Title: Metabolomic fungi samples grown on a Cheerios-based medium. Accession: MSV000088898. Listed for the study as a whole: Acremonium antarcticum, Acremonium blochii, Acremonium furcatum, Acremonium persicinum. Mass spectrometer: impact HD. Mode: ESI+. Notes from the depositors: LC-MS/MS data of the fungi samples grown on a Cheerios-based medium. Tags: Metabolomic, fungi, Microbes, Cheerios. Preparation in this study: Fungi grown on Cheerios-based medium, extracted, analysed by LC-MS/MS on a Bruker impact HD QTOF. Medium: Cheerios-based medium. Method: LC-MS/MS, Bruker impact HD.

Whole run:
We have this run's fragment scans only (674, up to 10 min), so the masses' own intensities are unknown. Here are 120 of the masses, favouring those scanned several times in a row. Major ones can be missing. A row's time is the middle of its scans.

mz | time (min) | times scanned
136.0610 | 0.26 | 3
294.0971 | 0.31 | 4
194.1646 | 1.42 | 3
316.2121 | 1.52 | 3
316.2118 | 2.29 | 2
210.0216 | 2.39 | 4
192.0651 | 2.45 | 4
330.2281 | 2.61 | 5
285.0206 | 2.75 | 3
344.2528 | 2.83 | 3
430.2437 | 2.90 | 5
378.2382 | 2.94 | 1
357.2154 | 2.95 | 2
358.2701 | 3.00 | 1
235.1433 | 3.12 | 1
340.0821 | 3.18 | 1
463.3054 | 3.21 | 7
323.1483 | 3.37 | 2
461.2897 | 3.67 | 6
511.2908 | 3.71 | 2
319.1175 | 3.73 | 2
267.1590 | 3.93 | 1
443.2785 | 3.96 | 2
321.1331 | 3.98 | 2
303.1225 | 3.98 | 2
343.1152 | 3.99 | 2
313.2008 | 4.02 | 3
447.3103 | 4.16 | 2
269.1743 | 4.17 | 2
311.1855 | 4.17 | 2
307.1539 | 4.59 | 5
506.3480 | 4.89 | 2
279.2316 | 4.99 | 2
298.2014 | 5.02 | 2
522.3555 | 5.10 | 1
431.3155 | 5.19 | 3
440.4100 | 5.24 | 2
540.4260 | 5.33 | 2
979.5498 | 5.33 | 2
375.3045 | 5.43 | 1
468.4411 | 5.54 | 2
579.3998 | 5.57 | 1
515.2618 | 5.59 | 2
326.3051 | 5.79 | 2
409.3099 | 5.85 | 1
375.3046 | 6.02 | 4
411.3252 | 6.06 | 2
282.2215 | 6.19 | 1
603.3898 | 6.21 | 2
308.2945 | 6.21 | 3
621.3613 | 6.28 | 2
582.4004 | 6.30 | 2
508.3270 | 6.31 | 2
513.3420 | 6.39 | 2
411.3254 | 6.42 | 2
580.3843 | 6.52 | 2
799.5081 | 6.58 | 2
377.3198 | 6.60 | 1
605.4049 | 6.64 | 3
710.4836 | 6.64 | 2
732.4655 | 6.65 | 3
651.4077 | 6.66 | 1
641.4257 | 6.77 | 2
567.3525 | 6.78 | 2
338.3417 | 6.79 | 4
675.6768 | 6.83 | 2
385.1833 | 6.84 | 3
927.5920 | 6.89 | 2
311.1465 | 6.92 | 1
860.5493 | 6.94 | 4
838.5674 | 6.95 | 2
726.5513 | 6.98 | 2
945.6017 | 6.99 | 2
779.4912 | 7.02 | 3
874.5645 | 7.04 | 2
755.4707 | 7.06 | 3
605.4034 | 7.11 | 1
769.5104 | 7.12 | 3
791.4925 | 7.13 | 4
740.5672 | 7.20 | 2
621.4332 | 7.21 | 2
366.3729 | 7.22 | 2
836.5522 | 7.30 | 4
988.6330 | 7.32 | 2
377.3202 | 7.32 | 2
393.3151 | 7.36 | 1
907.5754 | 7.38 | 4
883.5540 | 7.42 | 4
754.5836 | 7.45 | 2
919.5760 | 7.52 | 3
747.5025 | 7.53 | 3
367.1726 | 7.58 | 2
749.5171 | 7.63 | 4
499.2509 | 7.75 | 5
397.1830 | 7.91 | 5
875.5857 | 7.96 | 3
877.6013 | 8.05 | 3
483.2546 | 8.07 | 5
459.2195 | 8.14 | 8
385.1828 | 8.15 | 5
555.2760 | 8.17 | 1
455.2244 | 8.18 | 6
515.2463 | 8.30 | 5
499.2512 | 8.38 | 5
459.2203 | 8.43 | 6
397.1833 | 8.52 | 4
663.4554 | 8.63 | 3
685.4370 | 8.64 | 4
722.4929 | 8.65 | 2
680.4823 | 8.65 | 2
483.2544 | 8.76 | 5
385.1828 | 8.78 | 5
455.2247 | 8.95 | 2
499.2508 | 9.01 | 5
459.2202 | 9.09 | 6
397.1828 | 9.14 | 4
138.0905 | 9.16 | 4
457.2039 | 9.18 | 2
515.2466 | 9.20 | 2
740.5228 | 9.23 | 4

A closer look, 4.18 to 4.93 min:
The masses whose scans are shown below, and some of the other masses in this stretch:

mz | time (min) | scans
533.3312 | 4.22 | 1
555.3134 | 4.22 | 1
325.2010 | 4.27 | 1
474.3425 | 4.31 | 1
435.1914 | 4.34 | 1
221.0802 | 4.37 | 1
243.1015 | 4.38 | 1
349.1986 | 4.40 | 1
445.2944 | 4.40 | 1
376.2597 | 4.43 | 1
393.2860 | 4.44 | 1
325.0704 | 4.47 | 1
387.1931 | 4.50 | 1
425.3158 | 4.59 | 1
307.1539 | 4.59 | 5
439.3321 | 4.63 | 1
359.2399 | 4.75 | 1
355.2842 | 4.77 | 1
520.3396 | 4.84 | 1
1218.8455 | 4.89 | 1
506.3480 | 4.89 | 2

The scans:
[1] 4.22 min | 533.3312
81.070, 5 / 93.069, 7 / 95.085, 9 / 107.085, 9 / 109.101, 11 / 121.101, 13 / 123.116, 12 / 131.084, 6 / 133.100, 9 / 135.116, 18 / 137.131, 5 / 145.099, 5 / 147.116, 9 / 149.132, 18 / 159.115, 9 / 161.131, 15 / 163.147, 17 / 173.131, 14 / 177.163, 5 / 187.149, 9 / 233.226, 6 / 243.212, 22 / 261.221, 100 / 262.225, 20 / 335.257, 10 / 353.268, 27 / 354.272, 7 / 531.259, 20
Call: Likely formula C27H48O10 ([M+H]+, ion C27H49O10+). Confidence 0.93. Class: Fatty Acyls.
Peak assignments: 353.268: C21H37O4+ (C6H12O6 lost); 335.257: C21H35O3+ (C6H14O7 lost); 261.221: C18H29O+; 233.226: C17H29+; 177.163: C13H21+; 173.131: C13H17+; 163.147: C12H19+; 161.131: C12H17+; 159.115: C12H15+; 149.132: C11H17+; 147.116: C11H15+; 137.131: C10H17+; 135.116: C10H15+; 133.100: C10H13+; 123.116: C9H15+; 121.101: C9H13+; 109.101: C8H13+; 107.085: C8H11+; 95.085: C7H11+; 93.069: C7H9+; 81.070: C6H9+

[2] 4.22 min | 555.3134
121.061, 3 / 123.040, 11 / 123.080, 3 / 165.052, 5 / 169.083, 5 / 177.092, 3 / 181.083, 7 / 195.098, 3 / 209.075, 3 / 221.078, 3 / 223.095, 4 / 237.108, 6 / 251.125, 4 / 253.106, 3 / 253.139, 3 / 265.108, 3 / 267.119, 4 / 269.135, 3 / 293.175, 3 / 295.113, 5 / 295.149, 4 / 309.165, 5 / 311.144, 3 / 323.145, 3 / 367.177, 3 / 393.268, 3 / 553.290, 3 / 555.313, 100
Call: Comes out with scan 1, and the two masses fit one molecule, C27H48O10, as [M+H]+ there and [M+Na]+ here. So this ion is probably C27H48NaO10+.
Peak assignments: 555.313: C27H48NaO10+ (precursor); 323.145: C15H24NaO6+; 311.144: C14H24NaO6+; 309.165: C15H26NaO5+; 295.149: C14H24NaO5+; 295.113: C13H20NaO6+; 269.135: C12H22NaO5+; 267.119: C12H20NaO5+; 253.139: C12H22NaO4+; 253.106: C13H17O5+; 237.108: C11H18NaO4+; 223.095: C12H15O4+; 221.078: C10H14NaO4+; 195.098: C9H16NaO3+; 181.083: C8H14NaO3+; 169.083: C7H14NaO3+; 165.052: C7H10NaO3+; 121.061: C6H10NaO+

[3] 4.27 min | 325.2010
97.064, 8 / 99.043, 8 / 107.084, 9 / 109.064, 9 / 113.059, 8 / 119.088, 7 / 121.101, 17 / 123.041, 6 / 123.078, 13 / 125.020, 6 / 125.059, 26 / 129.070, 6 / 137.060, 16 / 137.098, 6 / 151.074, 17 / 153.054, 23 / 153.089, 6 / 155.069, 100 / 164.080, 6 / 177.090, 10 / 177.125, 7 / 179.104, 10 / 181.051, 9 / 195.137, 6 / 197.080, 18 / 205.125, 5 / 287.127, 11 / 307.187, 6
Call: The ion is C18H29O5+. Confidence 0.99.
Peak assignments: 307.187: C18H27O4+ (H2O lost); 197.080: C10H13O4+ (C8H16O lost); 195.137: C12H19O2+ (C6H10O3 lost); 177.090: C11H13O2+ (C7H16O3 lost); 155.069: C8H11O3+ (C10H18O2 lost); 153.054: C8H9O3+ (C10H20O2 lost); 151.074: C9H11O2+ (C9H18O3 lost); 137.060: C8H9O2+ (C10H20O3 lost); 129.070: C10H9+; 125.059: C7H9O2+; 121.101: C9H13+; 113.059: C6H9O2+; 109.064: C7H9O+; 107.084: C8H11+; 99.043: C5H7O2+; 97.064: C6H9O+

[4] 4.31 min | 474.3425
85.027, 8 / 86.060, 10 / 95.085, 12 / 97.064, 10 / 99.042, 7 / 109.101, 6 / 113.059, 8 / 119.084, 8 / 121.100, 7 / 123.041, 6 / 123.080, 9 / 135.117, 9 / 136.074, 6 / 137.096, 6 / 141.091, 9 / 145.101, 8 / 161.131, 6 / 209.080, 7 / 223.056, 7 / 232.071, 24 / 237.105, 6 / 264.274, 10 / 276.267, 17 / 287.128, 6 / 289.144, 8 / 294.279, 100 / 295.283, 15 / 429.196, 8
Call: Tentative composition C25H48NO7+. Confidence 0.79.
Peak assignments: 294.279: C19H36NO+ (C6H12O6 lost); 276.267: C19H34N+ (C6H14O7 lost); 161.131: C12H17+; 145.101: C11H13+; 137.096: C9H13O+; 136.074: C8H10NO+; 135.117: C10H15+; 121.100: C9H13+; 119.084: C9H11+; 113.059: C6H9O2+; 109.101: C8H13+; 97.064: C6H9O+; 95.085: C7H11+; 86.060: C4H8NO+

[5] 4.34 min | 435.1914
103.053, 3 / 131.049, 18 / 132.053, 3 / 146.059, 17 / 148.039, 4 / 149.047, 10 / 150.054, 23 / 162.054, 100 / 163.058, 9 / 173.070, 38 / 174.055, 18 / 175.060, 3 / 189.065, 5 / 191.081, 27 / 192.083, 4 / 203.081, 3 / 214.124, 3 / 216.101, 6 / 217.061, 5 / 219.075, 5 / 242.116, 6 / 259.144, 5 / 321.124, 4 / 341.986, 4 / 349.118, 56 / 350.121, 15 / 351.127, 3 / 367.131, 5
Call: The ion is C25H27N2O5+. Confidence 0.92. Class: Carboxylic acids and derivatives.
Peak assignments: 349.118: C20H17N2O4+ (C5H10O lost); 259.144: C15H19N2O2+ (C10H8O3 lost); 242.116: C15H16NO2+ (C10H11NO3 lost); 219.075: C11H11N2O3+; 217.061: C11H9N2O3+; 216.101: C13H14NO2+; 191.081: C10H11N2O2+; 189.065: C10H9N2O2+; 174.055: C10H8NO2+; 173.070: C10H9N2O+; 162.054: C9H8NO2+; 150.054: C8H8NO2+; 149.047: C8H7NO2+•; 146.059: C9H8NO+; 131.049: C9H7O+

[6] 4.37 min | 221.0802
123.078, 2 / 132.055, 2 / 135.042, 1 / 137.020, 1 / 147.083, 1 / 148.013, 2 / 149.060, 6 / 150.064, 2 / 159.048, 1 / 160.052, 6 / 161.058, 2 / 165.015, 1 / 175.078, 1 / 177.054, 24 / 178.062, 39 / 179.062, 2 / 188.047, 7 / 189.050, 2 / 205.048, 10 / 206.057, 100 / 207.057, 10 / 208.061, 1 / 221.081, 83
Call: Level 3: C12H12O4 | [M+H]+ | Eugenitin or isomer | c1(=O)cc(C)oc2cc(OC)c(C)c(O)c12. Compound class: Organoheterocyclic compounds > Benzopyrans.
Peak assignments: 221.081: C12H13O4+ (precursor); 206.057: C11H10O4+•; 205.048: C11H9O4+ (CH4 lost); 178.062: C10H10O3+•; 177.054: C10H9O3+ (C2H4O lost); 149.060: C9H9O2+ (C3H4O2 lost)

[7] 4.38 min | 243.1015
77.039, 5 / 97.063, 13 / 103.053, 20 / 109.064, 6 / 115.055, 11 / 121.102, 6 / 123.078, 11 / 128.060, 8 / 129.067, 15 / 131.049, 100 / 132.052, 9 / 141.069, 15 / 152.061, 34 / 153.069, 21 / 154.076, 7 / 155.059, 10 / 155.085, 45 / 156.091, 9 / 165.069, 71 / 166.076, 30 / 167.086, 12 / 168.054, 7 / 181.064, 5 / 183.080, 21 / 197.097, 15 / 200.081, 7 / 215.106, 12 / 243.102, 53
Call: Likely formula C15H14O3 ([M+H]+, ion C15H15O3+). Confidence 0.98. Class: Kavalactones.
Peak assignments: 243.102: C15H15O3+ (precursor); 215.106: C14H15O2+ (CO lost); 183.080: C13H11O+ (C2H4O2 lost); 181.064: C13H9O+ (C2H6O2 lost); 167.086: C13H11+ (C2H4O3 lost); 166.076: C13H10+•; 165.069: C13H9+ (C2H6O3 lost); 155.085: C12H11+ (C3H4O3 lost); 153.069: C12H9+ (C3H6O3 lost); 152.061: C12H8+•; 141.069: C11H9+ (C4H6O3 lost); 131.049: C9H7O+ (C6H8O2 lost); 109.064: C7H9O+ (C8H6O2 lost); 103.053: C8H7+ (C7H8O3 lost)
Chance of each structure for C15H14O3 [M+H]+: Penstyrylpyrone, COc1cc(C=Cc2ccccc2)oc(=O)c1C, p=0.48; 5-methoxy-7-[(E)-2-phenylethenyl]-3H-oxepin-2-one, COC1=CCC(=O)OC(C=Cc2ccccc2)=C1, p=0.05; not listed, p=0.47

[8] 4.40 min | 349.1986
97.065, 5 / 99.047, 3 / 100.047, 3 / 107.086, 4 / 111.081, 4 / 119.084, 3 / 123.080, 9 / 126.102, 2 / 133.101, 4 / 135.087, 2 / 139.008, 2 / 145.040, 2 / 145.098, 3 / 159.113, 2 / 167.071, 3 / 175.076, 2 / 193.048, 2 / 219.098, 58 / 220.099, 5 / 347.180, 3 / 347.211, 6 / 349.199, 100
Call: By mass alone: 133.101 C10H13+, 111.081 C7H11O+, 107.086 C8H11+, 97.065 C6H9O+.

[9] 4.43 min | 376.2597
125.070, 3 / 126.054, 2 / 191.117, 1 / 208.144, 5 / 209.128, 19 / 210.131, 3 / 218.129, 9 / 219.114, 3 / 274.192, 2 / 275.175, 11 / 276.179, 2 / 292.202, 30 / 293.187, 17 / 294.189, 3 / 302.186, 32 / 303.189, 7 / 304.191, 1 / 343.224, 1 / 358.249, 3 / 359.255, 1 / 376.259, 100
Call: [M+H]+ of C21H33N3O3, probably CC(C)(C)C(=O)Nc1cc(NC(=O)C(C)(C)C)cc(NC(=O)C(C)(C)C)c1. Confidence 0.71. Class: Benzene and substituted derivatives.
Peak assignments: 376.259: C21H34N3O3+ (precursor); 358.249: C21H32N3O2+ (H2O lost); 302.186: C17H24N3O2+ (C4H10O lost); 275.175: C16H23N2O2+ (C5H11NO lost); 218.129: C12H16N3O+ (C9H18O2 lost); 209.128: C11H17N2O2+ (C10H17NO lost); 208.144: C11H18N3O+ (C10H16O2 lost); 126.054: C6H8NO2+; 125.070: C6H9N2O+
Chance of each structure for C21H33N3O3 [M+H]+: CC(C)(C)C(=O)Nc1cc(NC(=O)C(C)(C)C)cc(NC(=O)C(C)(C)C)c1, p=0.71; not listed, p=0.29

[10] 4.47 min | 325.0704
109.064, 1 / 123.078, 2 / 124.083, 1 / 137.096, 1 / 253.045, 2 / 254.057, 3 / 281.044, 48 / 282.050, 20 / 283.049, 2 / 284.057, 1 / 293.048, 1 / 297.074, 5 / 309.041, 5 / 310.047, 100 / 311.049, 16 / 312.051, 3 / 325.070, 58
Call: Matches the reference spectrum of Sterigmatocystin. Formula C18H12O6, ion [M+H]+, structure COc1cc2c(c3oc4cccc(O)c4c(=O)c13)C1C=COC1O2.
Peak assignments: 325.070: C18H13O6+ (precursor); 310.047: C17H10O6+•; 297.074: C17H13O5+ (CO lost); 281.044: C16H9O5+ (C2H4O lost)

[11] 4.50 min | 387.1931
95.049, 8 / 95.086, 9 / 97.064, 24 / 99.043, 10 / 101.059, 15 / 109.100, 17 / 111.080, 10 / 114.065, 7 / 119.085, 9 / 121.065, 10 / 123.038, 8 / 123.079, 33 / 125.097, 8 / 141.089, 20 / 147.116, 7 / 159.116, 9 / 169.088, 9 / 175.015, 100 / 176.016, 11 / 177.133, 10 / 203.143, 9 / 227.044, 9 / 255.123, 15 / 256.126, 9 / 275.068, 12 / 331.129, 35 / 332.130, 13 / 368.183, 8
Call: Neutral losses: C4H8 to 331.129. By mass alone: 159.116 C12H15+, 147.116 C11H15+, 121.065 C8H9O+, 119.085 C9H11+, 114.065 C4H8N3O+, 111.080 C7H11O+, 109.100 C8H13+, 101.059 C5H9O2+, 95.049 C6H7O+.

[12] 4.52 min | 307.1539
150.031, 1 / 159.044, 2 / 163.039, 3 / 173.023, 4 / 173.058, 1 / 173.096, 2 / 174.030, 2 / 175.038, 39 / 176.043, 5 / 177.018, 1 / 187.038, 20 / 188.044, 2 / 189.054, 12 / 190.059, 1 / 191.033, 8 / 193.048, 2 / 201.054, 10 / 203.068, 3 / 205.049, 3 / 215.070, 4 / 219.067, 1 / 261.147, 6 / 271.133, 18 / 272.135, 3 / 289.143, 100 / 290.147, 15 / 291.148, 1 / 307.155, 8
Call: The ion is C17H23O5+. Confidence 1.00.
Peak assignments: 307.155: C17H23O5+ (precursor); 289.143: C17H21O4+ (H2O lost); 271.133: C17H19O3+ (2 H2O lost); 261.147: C16H21O3+ (CH2O2 lost); 191.033: C10H7O4+ (C7H16O lost); 189.054: C11H9O3+ (C6H14O2 lost); 175.038: C10H7O3+ (C7H16O2 lost)

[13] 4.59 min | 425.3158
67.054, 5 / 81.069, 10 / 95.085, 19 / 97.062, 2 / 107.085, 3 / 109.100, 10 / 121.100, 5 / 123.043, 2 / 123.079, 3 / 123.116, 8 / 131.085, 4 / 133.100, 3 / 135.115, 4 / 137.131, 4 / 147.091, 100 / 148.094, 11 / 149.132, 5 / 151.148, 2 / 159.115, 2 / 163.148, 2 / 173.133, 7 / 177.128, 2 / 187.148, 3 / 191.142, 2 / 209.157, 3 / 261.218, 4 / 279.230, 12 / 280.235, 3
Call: Tentative composition C27H41N2O2+. Confidence 0.70.
Peak assignments: 279.230: C18H31O2+ (C9H10N2 lost); 149.132: C11H17+; 147.091: C9H11N2+; 137.131: C10H17+; 135.115: C10H15+; 123.116: C9H15+; 121.100: C9H13+; 109.100: C8H13+; 95.085: C7H11+; 81.069: C6H9+; 67.054: C5H7+

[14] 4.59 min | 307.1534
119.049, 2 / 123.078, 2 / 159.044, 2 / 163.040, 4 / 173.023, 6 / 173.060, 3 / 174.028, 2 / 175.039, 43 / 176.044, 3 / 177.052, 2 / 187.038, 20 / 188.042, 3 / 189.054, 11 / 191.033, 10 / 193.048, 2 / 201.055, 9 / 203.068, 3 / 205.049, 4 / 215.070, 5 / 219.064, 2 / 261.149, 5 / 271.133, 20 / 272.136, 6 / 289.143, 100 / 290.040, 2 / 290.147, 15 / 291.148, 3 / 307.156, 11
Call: Tentative composition C17H23O5+. A better scan would help confirm this. Confidence 0.78.
Peak assignments: 307.156: C17H23O5+ (precursor); 289.143: C17H21O4+ (H2O lost); 261.149: C16H21O3+ (CH2O2 lost); 205.049: C11H9O4+ (C6H14O lost); 191.033: C10H7O4+ (C7H16O lost); 189.054: C11H9O3+ (C6H14O2 lost); 175.039: C10H7O3+ (C7H16O2 lost)

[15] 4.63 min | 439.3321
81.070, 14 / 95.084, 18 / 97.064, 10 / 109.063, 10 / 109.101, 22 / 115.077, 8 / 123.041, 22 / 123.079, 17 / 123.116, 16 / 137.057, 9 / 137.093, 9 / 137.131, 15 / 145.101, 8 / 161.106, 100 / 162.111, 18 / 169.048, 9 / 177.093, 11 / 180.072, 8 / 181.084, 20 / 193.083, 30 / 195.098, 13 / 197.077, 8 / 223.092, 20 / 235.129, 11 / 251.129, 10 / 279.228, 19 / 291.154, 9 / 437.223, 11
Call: By mass alone: 161.106 C10H13N2+, 145.101 C11H13+, 123.116 C9H15+, 109.101 C8H13+.

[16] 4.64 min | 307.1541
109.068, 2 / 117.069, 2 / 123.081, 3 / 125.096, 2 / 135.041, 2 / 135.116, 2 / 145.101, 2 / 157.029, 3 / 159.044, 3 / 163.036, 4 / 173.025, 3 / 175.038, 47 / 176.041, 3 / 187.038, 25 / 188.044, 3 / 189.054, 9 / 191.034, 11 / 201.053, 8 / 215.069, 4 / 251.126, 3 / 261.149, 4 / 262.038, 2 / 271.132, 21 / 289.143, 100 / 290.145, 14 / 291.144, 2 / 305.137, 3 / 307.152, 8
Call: Likely formula C17H22O5 ([M+H]+, ion C17H23O5+). Confidence 0.91.
Peak assignments: 307.152: C17H23O5+ (precursor); 289.143: C17H21O4+ (H2O lost); 271.132: C17H19O3+ (2 H2O lost); 191.034: C10H7O4+ (C7H16O lost); 189.054: C11H9O3+ (C6H14O2 lost); 175.038: C10H7O3+ (C7H16O2 lost)

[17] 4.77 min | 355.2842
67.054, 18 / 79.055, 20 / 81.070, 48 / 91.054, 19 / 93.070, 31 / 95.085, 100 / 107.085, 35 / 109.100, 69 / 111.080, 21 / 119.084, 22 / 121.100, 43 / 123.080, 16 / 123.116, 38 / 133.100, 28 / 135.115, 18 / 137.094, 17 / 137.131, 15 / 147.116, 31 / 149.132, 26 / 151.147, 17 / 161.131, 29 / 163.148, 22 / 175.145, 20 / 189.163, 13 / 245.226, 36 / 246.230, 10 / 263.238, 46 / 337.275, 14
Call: Likely formula C21H38O4 ([M+H]+, ion C21H39O4+). Confidence 0.93.
Peak assignments: 245.226: C18H29+; 189.163: C14H21+; 163.148: C12H19+ (C9H20O4 lost); 161.131: C12H17+; 151.147: C11H19+; 149.132: C11H17+; 147.116: C11H15+; 137.131: C10H17+; 133.100: C10H13+; 123.116: C9H15+; 121.100: C9H13+; 119.084: C9H11+; 111.080: C7H11O+; 109.100: C8H13+; 107.085: C8H11+; 95.085: C7H11+; 93.070: C7H9+; 91.054: C7H7+; 81.070: C6H9+; 67.054: C5H7+

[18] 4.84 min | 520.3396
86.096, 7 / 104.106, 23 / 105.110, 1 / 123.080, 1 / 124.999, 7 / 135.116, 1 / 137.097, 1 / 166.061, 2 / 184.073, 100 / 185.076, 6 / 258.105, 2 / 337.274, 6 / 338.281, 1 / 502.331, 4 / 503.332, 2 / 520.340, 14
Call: Fragments are those of a lysophosphatidylcholine. Mass fits LPC 18:2, C26H50NO7P, as [M+H]+.
Peak assignments: 520.340: C26H51NO7P+ (precursor); 337.274: C21H37O3+ (C5H14NO4P lost); 184.073: C5H15NO4P+; 124.999: C2H6O4P+; 104.106: C5H14NO+; 86.096: C5H12N+

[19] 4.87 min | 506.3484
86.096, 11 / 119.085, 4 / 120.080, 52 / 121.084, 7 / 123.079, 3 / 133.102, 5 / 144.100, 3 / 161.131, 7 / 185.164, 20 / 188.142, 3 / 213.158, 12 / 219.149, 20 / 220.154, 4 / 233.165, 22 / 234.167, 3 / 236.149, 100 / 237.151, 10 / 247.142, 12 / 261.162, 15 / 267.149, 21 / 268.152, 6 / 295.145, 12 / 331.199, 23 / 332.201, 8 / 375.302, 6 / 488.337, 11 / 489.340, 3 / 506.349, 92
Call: Lipid: LDGTS 19:5 (C29H47NO6, [M+H]+).
Peak assignments: 506.349: C29H48NO6+ (precursor); 488.337: C29H46NO5+ (H2O lost); 375.302: C28H39+; 261.162: C20H21+; 236.149: C10H22NO5+; 161.131: C12H17+; 120.080: C8H10N+

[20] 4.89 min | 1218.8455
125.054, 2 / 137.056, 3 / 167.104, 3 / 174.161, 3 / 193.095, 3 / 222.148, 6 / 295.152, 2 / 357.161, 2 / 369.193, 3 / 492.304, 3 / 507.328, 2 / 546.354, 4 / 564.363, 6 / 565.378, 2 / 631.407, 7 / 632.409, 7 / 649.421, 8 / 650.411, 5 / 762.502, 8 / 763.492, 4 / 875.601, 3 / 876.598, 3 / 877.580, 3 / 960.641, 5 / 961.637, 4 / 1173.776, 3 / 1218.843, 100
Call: [M+H]+ of C62H111N11O13; a weak lead is Leucinostatin A, CCC(=O)CC(O)CC(C)CC(NC(=O)C1CC(C)CN1C(=O)C=CC(C)CC)C(=O)NC(C(=O)NC(C)(C)C(=O)NC(CC(C)C)C(=O)NC(CC(C)C)C(=O)NC(C)(C)C(=O)NC(C)(C)C(=O)NCCC(=O)NC(C)CN(C)C)C(O)C(C)C or something close to it. Confidence 0.68. Class: Peptidomimetics.
Peak assignments: 1218.843: C62H112N11O13+ (precursor); 1173.776: C60H105N10O13+ (C2H7N lost); 295.152: C16H23O5+; 222.148: C13H20NO2+; 193.095: C8H11N5O+•; 167.104: C6H11N6+; 125.054: C2H9N2O4+

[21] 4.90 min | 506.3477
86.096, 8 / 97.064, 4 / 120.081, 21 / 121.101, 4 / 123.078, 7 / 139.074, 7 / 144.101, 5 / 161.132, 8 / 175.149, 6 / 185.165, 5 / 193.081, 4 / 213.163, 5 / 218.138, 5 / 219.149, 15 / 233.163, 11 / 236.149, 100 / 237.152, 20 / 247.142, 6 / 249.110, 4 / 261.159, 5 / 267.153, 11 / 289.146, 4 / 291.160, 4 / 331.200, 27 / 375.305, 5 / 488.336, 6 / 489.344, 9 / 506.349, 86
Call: LDGTS 19:5, C29H47NO6, [M+H]+; lyso-DGTS or lyso-DGTA betaine lipid by its class-specific fragments. Double-bond position and branching are not determined.
Peak assignments: 506.349: C29H48NO6+ (precursor); 488.336: C29H46NO5+ (H2O lost); 375.305: C28H39+; 249.110: C14H17O4+; 236.149: C10H22NO5+; 218.138: C10H20NO4+; 213.163: C16H21+; 161.132: C12H17+; 144.101: C7H14NO2+; 120.081: C8H10N+

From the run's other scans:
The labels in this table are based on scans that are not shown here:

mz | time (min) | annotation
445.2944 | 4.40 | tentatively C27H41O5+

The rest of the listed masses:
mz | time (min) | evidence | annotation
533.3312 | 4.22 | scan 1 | probably C27H48O10 [M+H]+
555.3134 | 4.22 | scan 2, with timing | probably [M+Na]+ of the molecule that gives 533.3312 (C27H48O10)
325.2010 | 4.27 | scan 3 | C18H29O5+
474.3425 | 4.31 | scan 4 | tentatively C25H48NO7+
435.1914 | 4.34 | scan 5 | C25H27N2O5+
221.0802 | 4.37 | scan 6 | tentatively Eugenitin or an isomer, C12H12O4 [M+H]+
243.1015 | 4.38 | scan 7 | probably C15H14O3 [M+H]+
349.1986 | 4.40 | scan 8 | unknown
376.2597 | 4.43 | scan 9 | likely CC(C)(C)C(=O)Nc1cc(NC(=O)C(C)(C)C)cc(NC(=O)C(C)(C)C)c1, C21H33N3O3 [M+H]+, usually a lab contaminant
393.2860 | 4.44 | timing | probably [M+NH4]+ of the molecule that gives 376.2597 (C21H33N3O3), usually a lab contaminant
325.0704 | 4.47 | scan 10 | putatively Sterigmatocystin, C18H12O6 [M+H]+
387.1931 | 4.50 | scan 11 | unknown
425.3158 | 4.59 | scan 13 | tentatively C27H41N2O2+
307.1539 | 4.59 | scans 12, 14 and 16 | probably C17H22O5 [M+H]+
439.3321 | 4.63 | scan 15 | unknown
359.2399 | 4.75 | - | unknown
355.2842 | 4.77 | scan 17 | probably C21H38O4 [M+H]+
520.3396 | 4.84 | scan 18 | LPC 18:2, C26H50NO7P [M+H]+
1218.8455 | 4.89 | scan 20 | tentatively Leucinostatin A or an isomer, C62H111N11O13 [M+H]+
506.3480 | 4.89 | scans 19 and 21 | LDGTS 19:5, C29H47NO6 [M+H]+

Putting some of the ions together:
- At 4.22 min, 2 masses probably come from one molecule, C27H48O10: 533.3312 [M+H]+ and 555.3134 [M+Na]+.
- At 4.43 min, 2 masses probably come from one molecule, likely CC(C)(C)C(=O)Nc1cc(NC(=O)C(C)(C)C)cc(NC(=O)C(C)(C)C)c1 (C21H33N3O3), usually a lab contaminant: 376.2597 [M+H]+ and 393.2860 [M+NH4]+.